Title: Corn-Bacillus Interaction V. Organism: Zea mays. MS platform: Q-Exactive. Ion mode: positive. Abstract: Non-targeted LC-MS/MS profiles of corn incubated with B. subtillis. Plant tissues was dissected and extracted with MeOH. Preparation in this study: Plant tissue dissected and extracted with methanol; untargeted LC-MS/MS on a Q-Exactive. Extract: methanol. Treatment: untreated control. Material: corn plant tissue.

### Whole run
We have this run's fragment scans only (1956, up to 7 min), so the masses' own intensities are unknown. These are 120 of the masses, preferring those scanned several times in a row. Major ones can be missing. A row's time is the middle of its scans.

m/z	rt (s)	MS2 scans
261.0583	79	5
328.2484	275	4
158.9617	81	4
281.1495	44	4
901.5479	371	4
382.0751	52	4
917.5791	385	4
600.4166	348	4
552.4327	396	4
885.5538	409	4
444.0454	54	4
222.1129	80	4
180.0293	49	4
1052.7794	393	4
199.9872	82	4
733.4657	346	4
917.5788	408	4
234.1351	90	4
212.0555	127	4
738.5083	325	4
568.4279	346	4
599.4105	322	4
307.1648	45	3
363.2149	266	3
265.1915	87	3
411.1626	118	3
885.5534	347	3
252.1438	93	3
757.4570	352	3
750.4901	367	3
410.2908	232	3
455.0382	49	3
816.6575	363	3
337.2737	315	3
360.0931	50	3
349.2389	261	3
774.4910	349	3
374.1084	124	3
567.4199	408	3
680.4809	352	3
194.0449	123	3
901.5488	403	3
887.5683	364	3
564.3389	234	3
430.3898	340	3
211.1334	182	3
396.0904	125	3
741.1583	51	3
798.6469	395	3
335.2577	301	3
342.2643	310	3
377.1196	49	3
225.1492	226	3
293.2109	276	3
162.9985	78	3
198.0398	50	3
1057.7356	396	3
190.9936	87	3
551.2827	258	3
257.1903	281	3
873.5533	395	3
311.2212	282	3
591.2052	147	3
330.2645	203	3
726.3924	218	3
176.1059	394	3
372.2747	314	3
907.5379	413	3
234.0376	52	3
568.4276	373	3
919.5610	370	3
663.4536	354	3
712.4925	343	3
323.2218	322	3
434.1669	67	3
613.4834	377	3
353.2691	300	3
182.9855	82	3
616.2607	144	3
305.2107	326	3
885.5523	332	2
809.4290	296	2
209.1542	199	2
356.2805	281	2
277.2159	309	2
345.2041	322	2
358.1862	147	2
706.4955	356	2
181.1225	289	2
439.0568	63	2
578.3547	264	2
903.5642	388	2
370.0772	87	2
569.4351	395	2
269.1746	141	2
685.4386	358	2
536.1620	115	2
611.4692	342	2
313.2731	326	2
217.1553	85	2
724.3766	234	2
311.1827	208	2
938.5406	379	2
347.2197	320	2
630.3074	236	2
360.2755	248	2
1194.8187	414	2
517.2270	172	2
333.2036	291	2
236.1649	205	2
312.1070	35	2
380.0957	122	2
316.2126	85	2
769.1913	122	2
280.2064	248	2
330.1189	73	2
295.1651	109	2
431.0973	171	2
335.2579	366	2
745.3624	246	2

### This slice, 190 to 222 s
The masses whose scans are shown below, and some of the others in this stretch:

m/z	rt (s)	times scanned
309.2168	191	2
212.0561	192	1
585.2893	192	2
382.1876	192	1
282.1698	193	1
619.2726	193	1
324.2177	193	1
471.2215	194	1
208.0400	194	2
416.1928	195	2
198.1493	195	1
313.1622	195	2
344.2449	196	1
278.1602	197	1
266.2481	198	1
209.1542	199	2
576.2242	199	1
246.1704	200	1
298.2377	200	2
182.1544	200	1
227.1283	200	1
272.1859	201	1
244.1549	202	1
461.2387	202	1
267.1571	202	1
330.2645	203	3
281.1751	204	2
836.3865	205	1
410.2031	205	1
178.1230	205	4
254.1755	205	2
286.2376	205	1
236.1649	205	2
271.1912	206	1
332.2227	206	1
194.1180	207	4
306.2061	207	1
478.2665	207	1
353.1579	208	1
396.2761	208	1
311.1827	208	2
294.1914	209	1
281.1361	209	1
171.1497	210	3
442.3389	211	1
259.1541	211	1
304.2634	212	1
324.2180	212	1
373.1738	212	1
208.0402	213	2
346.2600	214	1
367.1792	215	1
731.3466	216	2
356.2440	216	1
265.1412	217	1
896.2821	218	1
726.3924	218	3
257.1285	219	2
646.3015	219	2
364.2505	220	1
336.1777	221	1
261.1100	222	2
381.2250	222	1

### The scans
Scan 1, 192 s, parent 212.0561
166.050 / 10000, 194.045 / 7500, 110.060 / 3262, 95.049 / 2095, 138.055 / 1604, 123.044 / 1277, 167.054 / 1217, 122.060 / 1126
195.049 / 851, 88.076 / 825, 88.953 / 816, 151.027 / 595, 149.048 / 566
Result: Composition C9H10NO5+; not identified further. Estimated probability 1.00.
Peak formulas, by exact mass: 194.045 C9H8NO4+ (loss of H2O); 166.050 C8H8NO3+ (loss of CH2O2); 138.055 C7H8NO2+ (loss of C2H2O3); 123.044 C7H7O2+ (loss of C2H3NO3); 122.060 C7H8NO+ (loss of C2H2O4); 110.060 C6H8NO+; 95.049 C6H7O+

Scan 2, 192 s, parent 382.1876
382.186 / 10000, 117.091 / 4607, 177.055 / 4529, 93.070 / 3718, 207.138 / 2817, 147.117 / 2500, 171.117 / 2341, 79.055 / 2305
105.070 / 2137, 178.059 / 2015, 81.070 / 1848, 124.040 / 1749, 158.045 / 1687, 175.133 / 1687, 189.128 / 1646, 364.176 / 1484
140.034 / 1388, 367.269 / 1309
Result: Tentative composition C19H28NO7+. Estimated probability 0.81.
Peak formulas, by exact mass: 382.186 C19H28NO7+ (precursor); 364.176 C19H26NO6+ (loss of H2O); 207.138 C13H19O2+; 189.128 C13H17O+; 177.055 C10H9O3+; 175.133 C9H19O3+; 171.117 C13H15+; 158.045 C6H8NO4+; 147.117 C11H15+; 140.034 C6H6NO3+; 124.040 C6H6NO2+; 117.091 C6H13O2+; 105.070 C8H9+; 93.070 C7H9+; 81.070 C6H9+; 79.055 C6H7+

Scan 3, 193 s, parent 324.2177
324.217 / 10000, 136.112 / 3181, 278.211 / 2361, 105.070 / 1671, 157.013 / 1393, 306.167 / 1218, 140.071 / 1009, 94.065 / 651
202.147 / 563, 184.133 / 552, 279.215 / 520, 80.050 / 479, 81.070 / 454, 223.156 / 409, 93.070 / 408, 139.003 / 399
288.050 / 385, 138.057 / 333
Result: Composition C18H30NO4+; not identified further. Estimated probability 0.93.
Peak formulas, by exact mass: 324.217 C18H30NO4+ (precursor); 278.211 C17H28NO2+ (loss of CH2O2); 223.156 C13H21NO2+•; 184.133 C10H18NO2+; 140.071 C7H10NO2+; 136.112 C9H14N+; 105.070 C8H9+; 94.065 C6H8N+; 93.070 C7H9+; 81.070 C6H9+; 80.050 C5H6N+
Chance of each structure for C18H29NO4 [M+H]+: JA-L-Ile, CCC=CCC1C(=O)CCC1CC(=O)NC(C(=O)O)C(C)CC (0.14); something else (0.86)

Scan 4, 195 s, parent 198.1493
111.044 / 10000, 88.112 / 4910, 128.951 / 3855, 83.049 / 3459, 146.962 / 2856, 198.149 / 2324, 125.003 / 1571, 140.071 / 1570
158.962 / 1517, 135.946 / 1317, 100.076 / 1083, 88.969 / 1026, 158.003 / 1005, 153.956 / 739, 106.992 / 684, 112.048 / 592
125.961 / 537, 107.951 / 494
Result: Likely formula C11H19NO2 ([M+H]+, ion C11H20NO2+). Estimated probability 0.82.
Peak formulas, by exact mass: 198.149 C11H20NO2+ (precursor); 140.071 C7H10NO2+ (loss of C4H10); 111.044 C6H7O2+ (loss of C5H13N); 100.076 C5H10NO+ (loss of C6H10O); 88.112 C5H14N+; 83.049 C5H7O+

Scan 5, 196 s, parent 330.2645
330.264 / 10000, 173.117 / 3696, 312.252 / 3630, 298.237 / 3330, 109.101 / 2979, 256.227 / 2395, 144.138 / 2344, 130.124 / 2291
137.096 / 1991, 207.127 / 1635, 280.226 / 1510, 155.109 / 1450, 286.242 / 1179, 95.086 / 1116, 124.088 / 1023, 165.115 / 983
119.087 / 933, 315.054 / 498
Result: Composition C18H36NO4+; not identified further. Estimated probability 0.99.
Peak formulas, by exact mass: 330.264 C18H36NO4+ (precursor); 312.252 C18H34NO3+ (loss of H2O); 298.237 C17H32NO3+ (loss of CH4O); 280.226 C17H30NO2+; 256.227 C15H30NO2+ (loss of C3H6O2); 173.117 C9H17O3+; 165.115 C10H15NO+•; 144.138 C8H18NO+; 137.096 C9H13O+; 109.101 C8H13+; 95.086 C7H11+

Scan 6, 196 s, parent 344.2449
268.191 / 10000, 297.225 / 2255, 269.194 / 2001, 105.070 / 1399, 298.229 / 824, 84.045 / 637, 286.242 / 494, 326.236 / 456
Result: Fragments with one fitting formula: 105.070 C8H9+, 84.045 C4H6NO+. Tentative formulas, best first: C18H34NO5+ 0.40. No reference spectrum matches.

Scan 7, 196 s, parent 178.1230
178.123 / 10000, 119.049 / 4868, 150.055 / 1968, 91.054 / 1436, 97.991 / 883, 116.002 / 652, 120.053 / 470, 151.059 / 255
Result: Composition C11H16NO+; not identified further. Estimated probability 0.96.
Peak formulas, by exact mass: 178.123 C11H16NO+ (precursor); 119.049 C8H7O+ (loss of C3H9N); 91.054 C7H7+ (loss of C4H9NO)

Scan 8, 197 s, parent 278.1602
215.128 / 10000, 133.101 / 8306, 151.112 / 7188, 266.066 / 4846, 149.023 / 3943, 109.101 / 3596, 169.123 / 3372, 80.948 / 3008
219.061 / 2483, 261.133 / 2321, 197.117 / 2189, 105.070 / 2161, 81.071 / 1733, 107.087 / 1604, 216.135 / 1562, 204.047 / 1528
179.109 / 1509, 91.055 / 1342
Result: Likely formula C12H20O6 ([M+NH4]+, ion C12H24NO6+). Estimated probability 0.96.
Peak formulas, by exact mass: 261.133 C12H21O6+ (loss of NH3); 215.128 C11H19O4+ (loss of CH5NO2); 197.117 C11H17O3+; 169.123 C10H17O2+; 151.112 C10H15O+; 149.023 C8H5O3+; 109.101 C8H13+; 105.070 C8H9+; 91.055 C7H7+; 81.071 C6H9+

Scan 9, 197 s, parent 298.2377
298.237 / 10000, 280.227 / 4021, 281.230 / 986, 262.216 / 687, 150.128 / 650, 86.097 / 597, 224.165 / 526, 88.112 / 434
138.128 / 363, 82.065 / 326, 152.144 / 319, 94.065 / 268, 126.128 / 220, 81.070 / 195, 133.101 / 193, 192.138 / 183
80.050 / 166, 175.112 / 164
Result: Composition C17H32NO3+; not identified further. Estimated probability 0.99.
Peak formulas, by exact mass: 298.237 C17H32NO3+ (precursor); 280.227 C17H30NO2+ (loss of H2O); 262.216 C17H28NO+ (loss of 2 H2O); 224.165 C13H22NO2+ (loss of C4H10O); 152.144 C10H18N+; 150.128 C10H16N+; 138.128 C9H16N+; 126.128 C8H16N+; 94.065 C6H8N+; 88.112 C5H14N+; 86.097 C5H12N+; 82.065 C5H8N+; 81.070 C6H9+; 80.050 C5H6N+

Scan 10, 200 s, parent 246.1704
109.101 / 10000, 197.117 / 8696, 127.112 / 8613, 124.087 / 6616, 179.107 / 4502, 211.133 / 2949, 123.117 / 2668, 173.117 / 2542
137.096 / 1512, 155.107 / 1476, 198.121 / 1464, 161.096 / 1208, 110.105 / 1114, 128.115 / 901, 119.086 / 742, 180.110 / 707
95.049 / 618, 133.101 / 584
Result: Likely formula C12H20O4 ([M+NH4]+, ion C12H24NO4+). Estimated probability 0.97. Likely class: Keto acids and derivatives.
Peak formulas, by exact mass: 211.133 C12H19O3+ (loss of H2O + NH3); 197.117 C11H17O3+; 179.107 C11H15O2+; 173.117 C9H17O3+ (loss of C3H7NO); 161.096 C11H13O+; 155.107 C9H15O2+ (loss of C3H9NO2); 137.096 C9H13O+; 127.112 C8H15O+; 123.117 C9H15+; 119.086 C9H11+; 109.101 C8H13+; 95.049 C6H7O+

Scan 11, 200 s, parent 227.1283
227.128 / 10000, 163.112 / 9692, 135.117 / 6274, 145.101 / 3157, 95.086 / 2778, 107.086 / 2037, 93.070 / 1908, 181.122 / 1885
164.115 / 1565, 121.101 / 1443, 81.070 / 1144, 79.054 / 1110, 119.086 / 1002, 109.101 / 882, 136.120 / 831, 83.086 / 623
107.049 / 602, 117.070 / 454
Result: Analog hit: Piliformic-acid | CCCCCC=C(C(=O)O)C(C)C(=O)O | [M+H]+ | delta +12.0000 | +C. So [M+H]+ of C12H18O4. The link is tentative.
Peak formulas, by exact mass: 227.128 C12H19O4+ (precursor); 163.112 C11H15O+ (loss of CH2O2 + H2O); 145.101 C11H13+; 135.117 C10H15+ (loss of C2H4O4); 119.086 C9H11+; 117.070 C9H9+; 107.086 C8H11+; 95.086 C7H11+

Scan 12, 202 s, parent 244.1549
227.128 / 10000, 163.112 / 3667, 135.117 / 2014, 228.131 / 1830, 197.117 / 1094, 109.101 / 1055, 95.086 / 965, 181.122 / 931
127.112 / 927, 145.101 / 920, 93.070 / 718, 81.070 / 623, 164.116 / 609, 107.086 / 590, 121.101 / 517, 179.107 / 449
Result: Appears at about the same time as scan 11, and together they fit one molecule, C12H18O4, as [M+H]+ there and [M+NH4]+ here. So this ion is probably C12H22NO4+.
Peak formulas, by exact mass: 227.128 C12H19O4+ (loss of NH3); 197.117 C11H17O3+ (loss of CH5NO); 181.122 C11H17O2+ (loss of CH5NO2); 179.107 C11H15O2+; 163.112 C11H15O+; 145.101 C11H13+; 135.117 C10H15+; 127.112 C8H15O+; 109.101 C8H13+; 107.086 C8H11+; 95.086 C7H11+; 93.070 C7H9+; 81.070 C6H9+

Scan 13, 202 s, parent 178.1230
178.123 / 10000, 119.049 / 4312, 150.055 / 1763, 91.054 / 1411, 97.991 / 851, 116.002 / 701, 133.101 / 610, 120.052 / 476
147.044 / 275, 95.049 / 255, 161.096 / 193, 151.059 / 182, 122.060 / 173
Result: Composition C11H16NO+; not identified further. Estimated probability 0.96.
Peak formulas, by exact mass: 178.123 C11H16NO+ (precursor); 161.096 C11H13O+ (loss of NH3); 122.060 C7H8NO+ (loss of C4H8); 119.049 C8H7O+ (loss of C3H9N); 95.049 C6H7O+ (loss of C5H9N); 91.054 C7H7+ (loss of C4H9NO)

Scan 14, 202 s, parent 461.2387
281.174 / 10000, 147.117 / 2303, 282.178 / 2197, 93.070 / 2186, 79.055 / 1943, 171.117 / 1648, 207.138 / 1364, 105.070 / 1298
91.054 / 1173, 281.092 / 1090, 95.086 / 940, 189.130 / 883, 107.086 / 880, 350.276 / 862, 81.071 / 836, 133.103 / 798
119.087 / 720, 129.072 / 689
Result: Likely formula C22H36O10 ([M+H]+, ion C22H37O10+). Estimated probability 0.94.
Peak formulas, by exact mass: 281.174 C16H25O4+; 207.138 C13H19O2+; 171.117 C13H15+; 147.117 C11H15+; 107.086 C8H11+; 105.070 C8H9+; 95.086 C7H11+; 93.070 C7H9+; 91.054 C7H7+; 81.071 C6H9+; 79.055 C6H7+

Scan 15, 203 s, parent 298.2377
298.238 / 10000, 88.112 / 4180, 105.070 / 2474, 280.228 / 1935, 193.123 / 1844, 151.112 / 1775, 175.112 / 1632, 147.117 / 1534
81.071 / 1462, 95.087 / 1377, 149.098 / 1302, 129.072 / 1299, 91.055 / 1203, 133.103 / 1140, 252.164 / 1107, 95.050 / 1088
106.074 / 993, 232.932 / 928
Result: Composition C17H32NO3+; not identified further. Estimated probability 0.98.
Peak formulas, by exact mass: 298.238 C17H32NO3+ (precursor); 280.228 C17H30NO2+ (loss of H2O); 151.112 C10H15O+; 147.117 C11H15+; 105.070 C8H9+; 95.087 C7H11+; 88.112 C5H14N+; 81.071 C6H9+

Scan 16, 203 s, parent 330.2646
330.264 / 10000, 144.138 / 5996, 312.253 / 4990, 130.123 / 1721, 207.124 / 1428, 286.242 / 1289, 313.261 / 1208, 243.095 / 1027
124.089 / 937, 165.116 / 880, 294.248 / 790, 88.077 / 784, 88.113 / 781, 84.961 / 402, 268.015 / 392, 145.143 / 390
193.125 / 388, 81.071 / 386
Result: Composition C18H36NO4+; not identified further. Estimated probability 0.99.
Peak formulas, by exact mass: 330.264 C18H36NO4+ (precursor); 312.253 C18H34NO3+ (loss of H2O); 165.116 C10H15NO+•; 144.138 C8H18NO+; 130.123 C7H16NO+; 88.077 C4H10NO+; 81.071 C6H9+

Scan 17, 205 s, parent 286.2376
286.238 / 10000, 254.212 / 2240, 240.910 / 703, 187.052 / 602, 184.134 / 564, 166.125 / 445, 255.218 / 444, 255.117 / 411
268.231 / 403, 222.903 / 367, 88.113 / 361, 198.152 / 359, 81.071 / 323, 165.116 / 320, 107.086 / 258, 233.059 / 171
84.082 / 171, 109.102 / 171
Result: Composition C16H32NO3+; not identified further. May be an in-source fragment. Estimated probability 0.93.
Peak formulas, by exact mass: 286.238 C16H32NO3+ (precursor); 254.212 C15H28NO2+ (loss of CH4O); 184.134 C10H18NO2+; 109.102 C8H13+; 107.086 C8H11+; 88.113 C5H14N+; 84.082 C5H10N+; 81.071 C6H9+

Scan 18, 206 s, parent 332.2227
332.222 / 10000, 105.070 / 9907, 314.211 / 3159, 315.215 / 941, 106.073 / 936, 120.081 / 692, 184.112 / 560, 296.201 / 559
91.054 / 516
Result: Composition C20H30NO3+; not identified further. Estimated probability 0.99.
Peak formulas, by exact mass: 332.222 C20H30NO3+ (precursor); 314.211 C20H28NO2+ (loss of H2O); 296.201 C20H26NO+ (loss of 2 H2O); 184.112 C13H14N+; 120.081 C8H10N+; 105.070 C8H9+; 91.054 C7H7+

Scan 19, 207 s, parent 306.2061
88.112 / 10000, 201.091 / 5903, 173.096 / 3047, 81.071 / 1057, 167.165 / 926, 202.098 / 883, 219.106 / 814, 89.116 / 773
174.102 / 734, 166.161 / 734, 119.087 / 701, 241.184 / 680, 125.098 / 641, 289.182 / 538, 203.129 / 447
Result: Fragments with one fitting formula: 88.112 C5H14N+. Tentative formulas, best first: C18H28NO3+ 0.44. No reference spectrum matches.

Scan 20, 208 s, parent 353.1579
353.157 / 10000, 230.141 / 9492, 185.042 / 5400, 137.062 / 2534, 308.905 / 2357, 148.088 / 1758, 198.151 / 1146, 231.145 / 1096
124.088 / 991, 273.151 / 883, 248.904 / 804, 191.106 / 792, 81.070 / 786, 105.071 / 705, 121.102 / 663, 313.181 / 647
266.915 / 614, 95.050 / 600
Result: Fragments with one fitting formula: 105.071 C8H9+, 95.050 C6H7O+, 81.070 C6H9+. Formula: undetermined. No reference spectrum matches.

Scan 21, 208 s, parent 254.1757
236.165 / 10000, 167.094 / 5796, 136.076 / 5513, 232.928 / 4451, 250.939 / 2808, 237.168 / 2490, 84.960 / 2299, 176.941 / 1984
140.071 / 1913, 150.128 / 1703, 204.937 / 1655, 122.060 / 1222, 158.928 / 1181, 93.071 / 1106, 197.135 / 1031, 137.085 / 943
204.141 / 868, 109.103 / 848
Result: Composition C14H24NO3+; not identified further. Another ion of the same compound would help confirm this. Estimated probability 0.96.
Peak formulas, by exact mass: 236.165 C14H22NO2+ (loss of H2O); 167.094 C9H13NO2+•; 150.128 C10H16N+; 140.071 C7H10NO2+; 136.076 C8H10NO+; 122.060 C7H8NO+; 93.071 C7H9+

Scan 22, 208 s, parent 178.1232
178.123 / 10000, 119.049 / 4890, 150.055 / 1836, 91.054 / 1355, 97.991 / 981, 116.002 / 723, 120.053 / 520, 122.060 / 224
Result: Composition C11H16NO+; not identified further. Estimated probability 0.96.
Peak formulas, by exact mass: 178.123 C11H16NO+ (precursor); 122.060 C7H8NO+ (loss of C4H8); 119.049 C8H7O+ (loss of C3H9N); 91.054 C7H7+ (loss of C4H9NO)

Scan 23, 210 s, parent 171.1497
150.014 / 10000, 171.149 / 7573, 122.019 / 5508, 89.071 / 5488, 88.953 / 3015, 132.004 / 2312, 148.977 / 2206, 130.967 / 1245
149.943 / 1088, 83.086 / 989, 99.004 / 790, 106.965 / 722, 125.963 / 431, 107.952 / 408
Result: Tentative composition C9H19N2O+. The call may need more than this one scan. Much of the strong signal is not assigned to this ion.

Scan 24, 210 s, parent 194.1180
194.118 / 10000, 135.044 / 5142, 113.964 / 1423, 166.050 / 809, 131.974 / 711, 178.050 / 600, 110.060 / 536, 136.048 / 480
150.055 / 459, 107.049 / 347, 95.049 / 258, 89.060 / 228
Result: Likely formula C11H15NO2 ([M+H]+, ion C11H16NO2+). Estimated probability 0.73.
Peak formulas, by exact mass: 194.118 C11H16NO2+ (precursor); 150.055 C8H8NO2+ (loss of C3H8); 135.044 C8H7O2+ (loss of C3H9N); 110.060 C6H8NO+ (loss of C5H8O); 107.049 C7H7O+ (loss of C4H9NO); 95.049 C6H7O+ (loss of C5H9NO)

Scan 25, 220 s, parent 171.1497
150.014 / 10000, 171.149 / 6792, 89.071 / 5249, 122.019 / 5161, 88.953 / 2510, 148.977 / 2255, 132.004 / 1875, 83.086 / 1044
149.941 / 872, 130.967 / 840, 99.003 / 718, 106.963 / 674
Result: Tentative composition C9H19N2O+. The call may need more than this one scan. Much of the strong signal is not assigned to this ion.

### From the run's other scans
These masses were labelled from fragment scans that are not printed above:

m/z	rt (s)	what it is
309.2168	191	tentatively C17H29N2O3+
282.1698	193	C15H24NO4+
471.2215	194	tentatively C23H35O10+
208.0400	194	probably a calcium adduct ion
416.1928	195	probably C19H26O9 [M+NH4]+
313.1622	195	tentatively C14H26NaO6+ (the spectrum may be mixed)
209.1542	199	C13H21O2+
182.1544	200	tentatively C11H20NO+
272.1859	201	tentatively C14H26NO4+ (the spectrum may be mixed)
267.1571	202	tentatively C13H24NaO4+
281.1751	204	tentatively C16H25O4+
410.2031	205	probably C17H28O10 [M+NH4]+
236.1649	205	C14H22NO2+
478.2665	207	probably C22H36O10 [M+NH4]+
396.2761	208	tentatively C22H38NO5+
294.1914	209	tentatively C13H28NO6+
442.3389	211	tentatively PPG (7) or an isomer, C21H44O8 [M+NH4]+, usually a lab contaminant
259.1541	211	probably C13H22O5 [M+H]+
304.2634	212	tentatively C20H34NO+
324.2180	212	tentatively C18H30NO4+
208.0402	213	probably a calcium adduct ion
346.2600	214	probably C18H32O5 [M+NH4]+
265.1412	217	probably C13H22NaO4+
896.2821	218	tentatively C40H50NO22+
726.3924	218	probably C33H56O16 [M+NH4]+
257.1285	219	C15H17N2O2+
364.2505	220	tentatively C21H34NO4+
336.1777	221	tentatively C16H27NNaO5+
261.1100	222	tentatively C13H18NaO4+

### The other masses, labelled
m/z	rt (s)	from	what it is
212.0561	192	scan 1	C9H10NO5+
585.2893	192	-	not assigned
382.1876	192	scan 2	tentatively C19H28NO7+
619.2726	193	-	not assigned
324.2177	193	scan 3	C18H30NO4+
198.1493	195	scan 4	probably C11H19NO2 [M+H]+
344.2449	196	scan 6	not assigned
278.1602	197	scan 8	probably C12H20O6 [M+NH4]+
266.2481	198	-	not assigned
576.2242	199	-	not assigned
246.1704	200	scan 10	probably C12H20O4 [M+NH4]+
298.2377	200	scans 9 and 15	C17H32NO3+
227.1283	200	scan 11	probably C12H18O4 [M+H]+
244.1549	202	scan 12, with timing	probably [M+NH4]+ of the molecule that gives 227.1283 (C12H18O4)
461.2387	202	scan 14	probably C22H36O10 [M+H]+
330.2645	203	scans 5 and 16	C18H36NO4+
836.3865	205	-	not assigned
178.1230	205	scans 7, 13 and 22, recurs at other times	C11H16NO+ (perhaps background, or a peak's tail)
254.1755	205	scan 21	probably C14H24NO3+
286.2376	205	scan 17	probably C16H32NO3+
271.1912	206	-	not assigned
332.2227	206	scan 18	C20H30NO3+
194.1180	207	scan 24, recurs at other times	probably C11H15NO2 [M+H]+ (perhaps background, or a peak's tail)
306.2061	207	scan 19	not assigned
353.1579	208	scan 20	not assigned
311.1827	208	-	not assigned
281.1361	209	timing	probably [M+Na]+ of the molecule that gives 259.1541 (C13H22O5)
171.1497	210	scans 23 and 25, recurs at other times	tentatively C9H19N2O+ (the spectrum may be mixed) (perhaps background, or a peak's tail)
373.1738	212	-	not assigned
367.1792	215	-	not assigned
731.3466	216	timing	probably [M+Na]+ of the molecule that gives 726.3924 (C33H56O16)
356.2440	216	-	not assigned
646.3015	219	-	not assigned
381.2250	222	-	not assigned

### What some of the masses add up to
- At 200 s, 2 masses probably come from one molecule, C12H18O4: 227.1283 [M+H]+ and 244.1549 [M+NH4]+.
- At 211 s, 2 masses probably come from one molecule, C13H22O5: 259.1541 [M+H]+ and 281.1361 [M+Na]+.
- At 218 s, 2 masses probably come from one molecule, C33H56O16: 726.3924 [M+NH4]+ and 731.3466 [M+Na]+.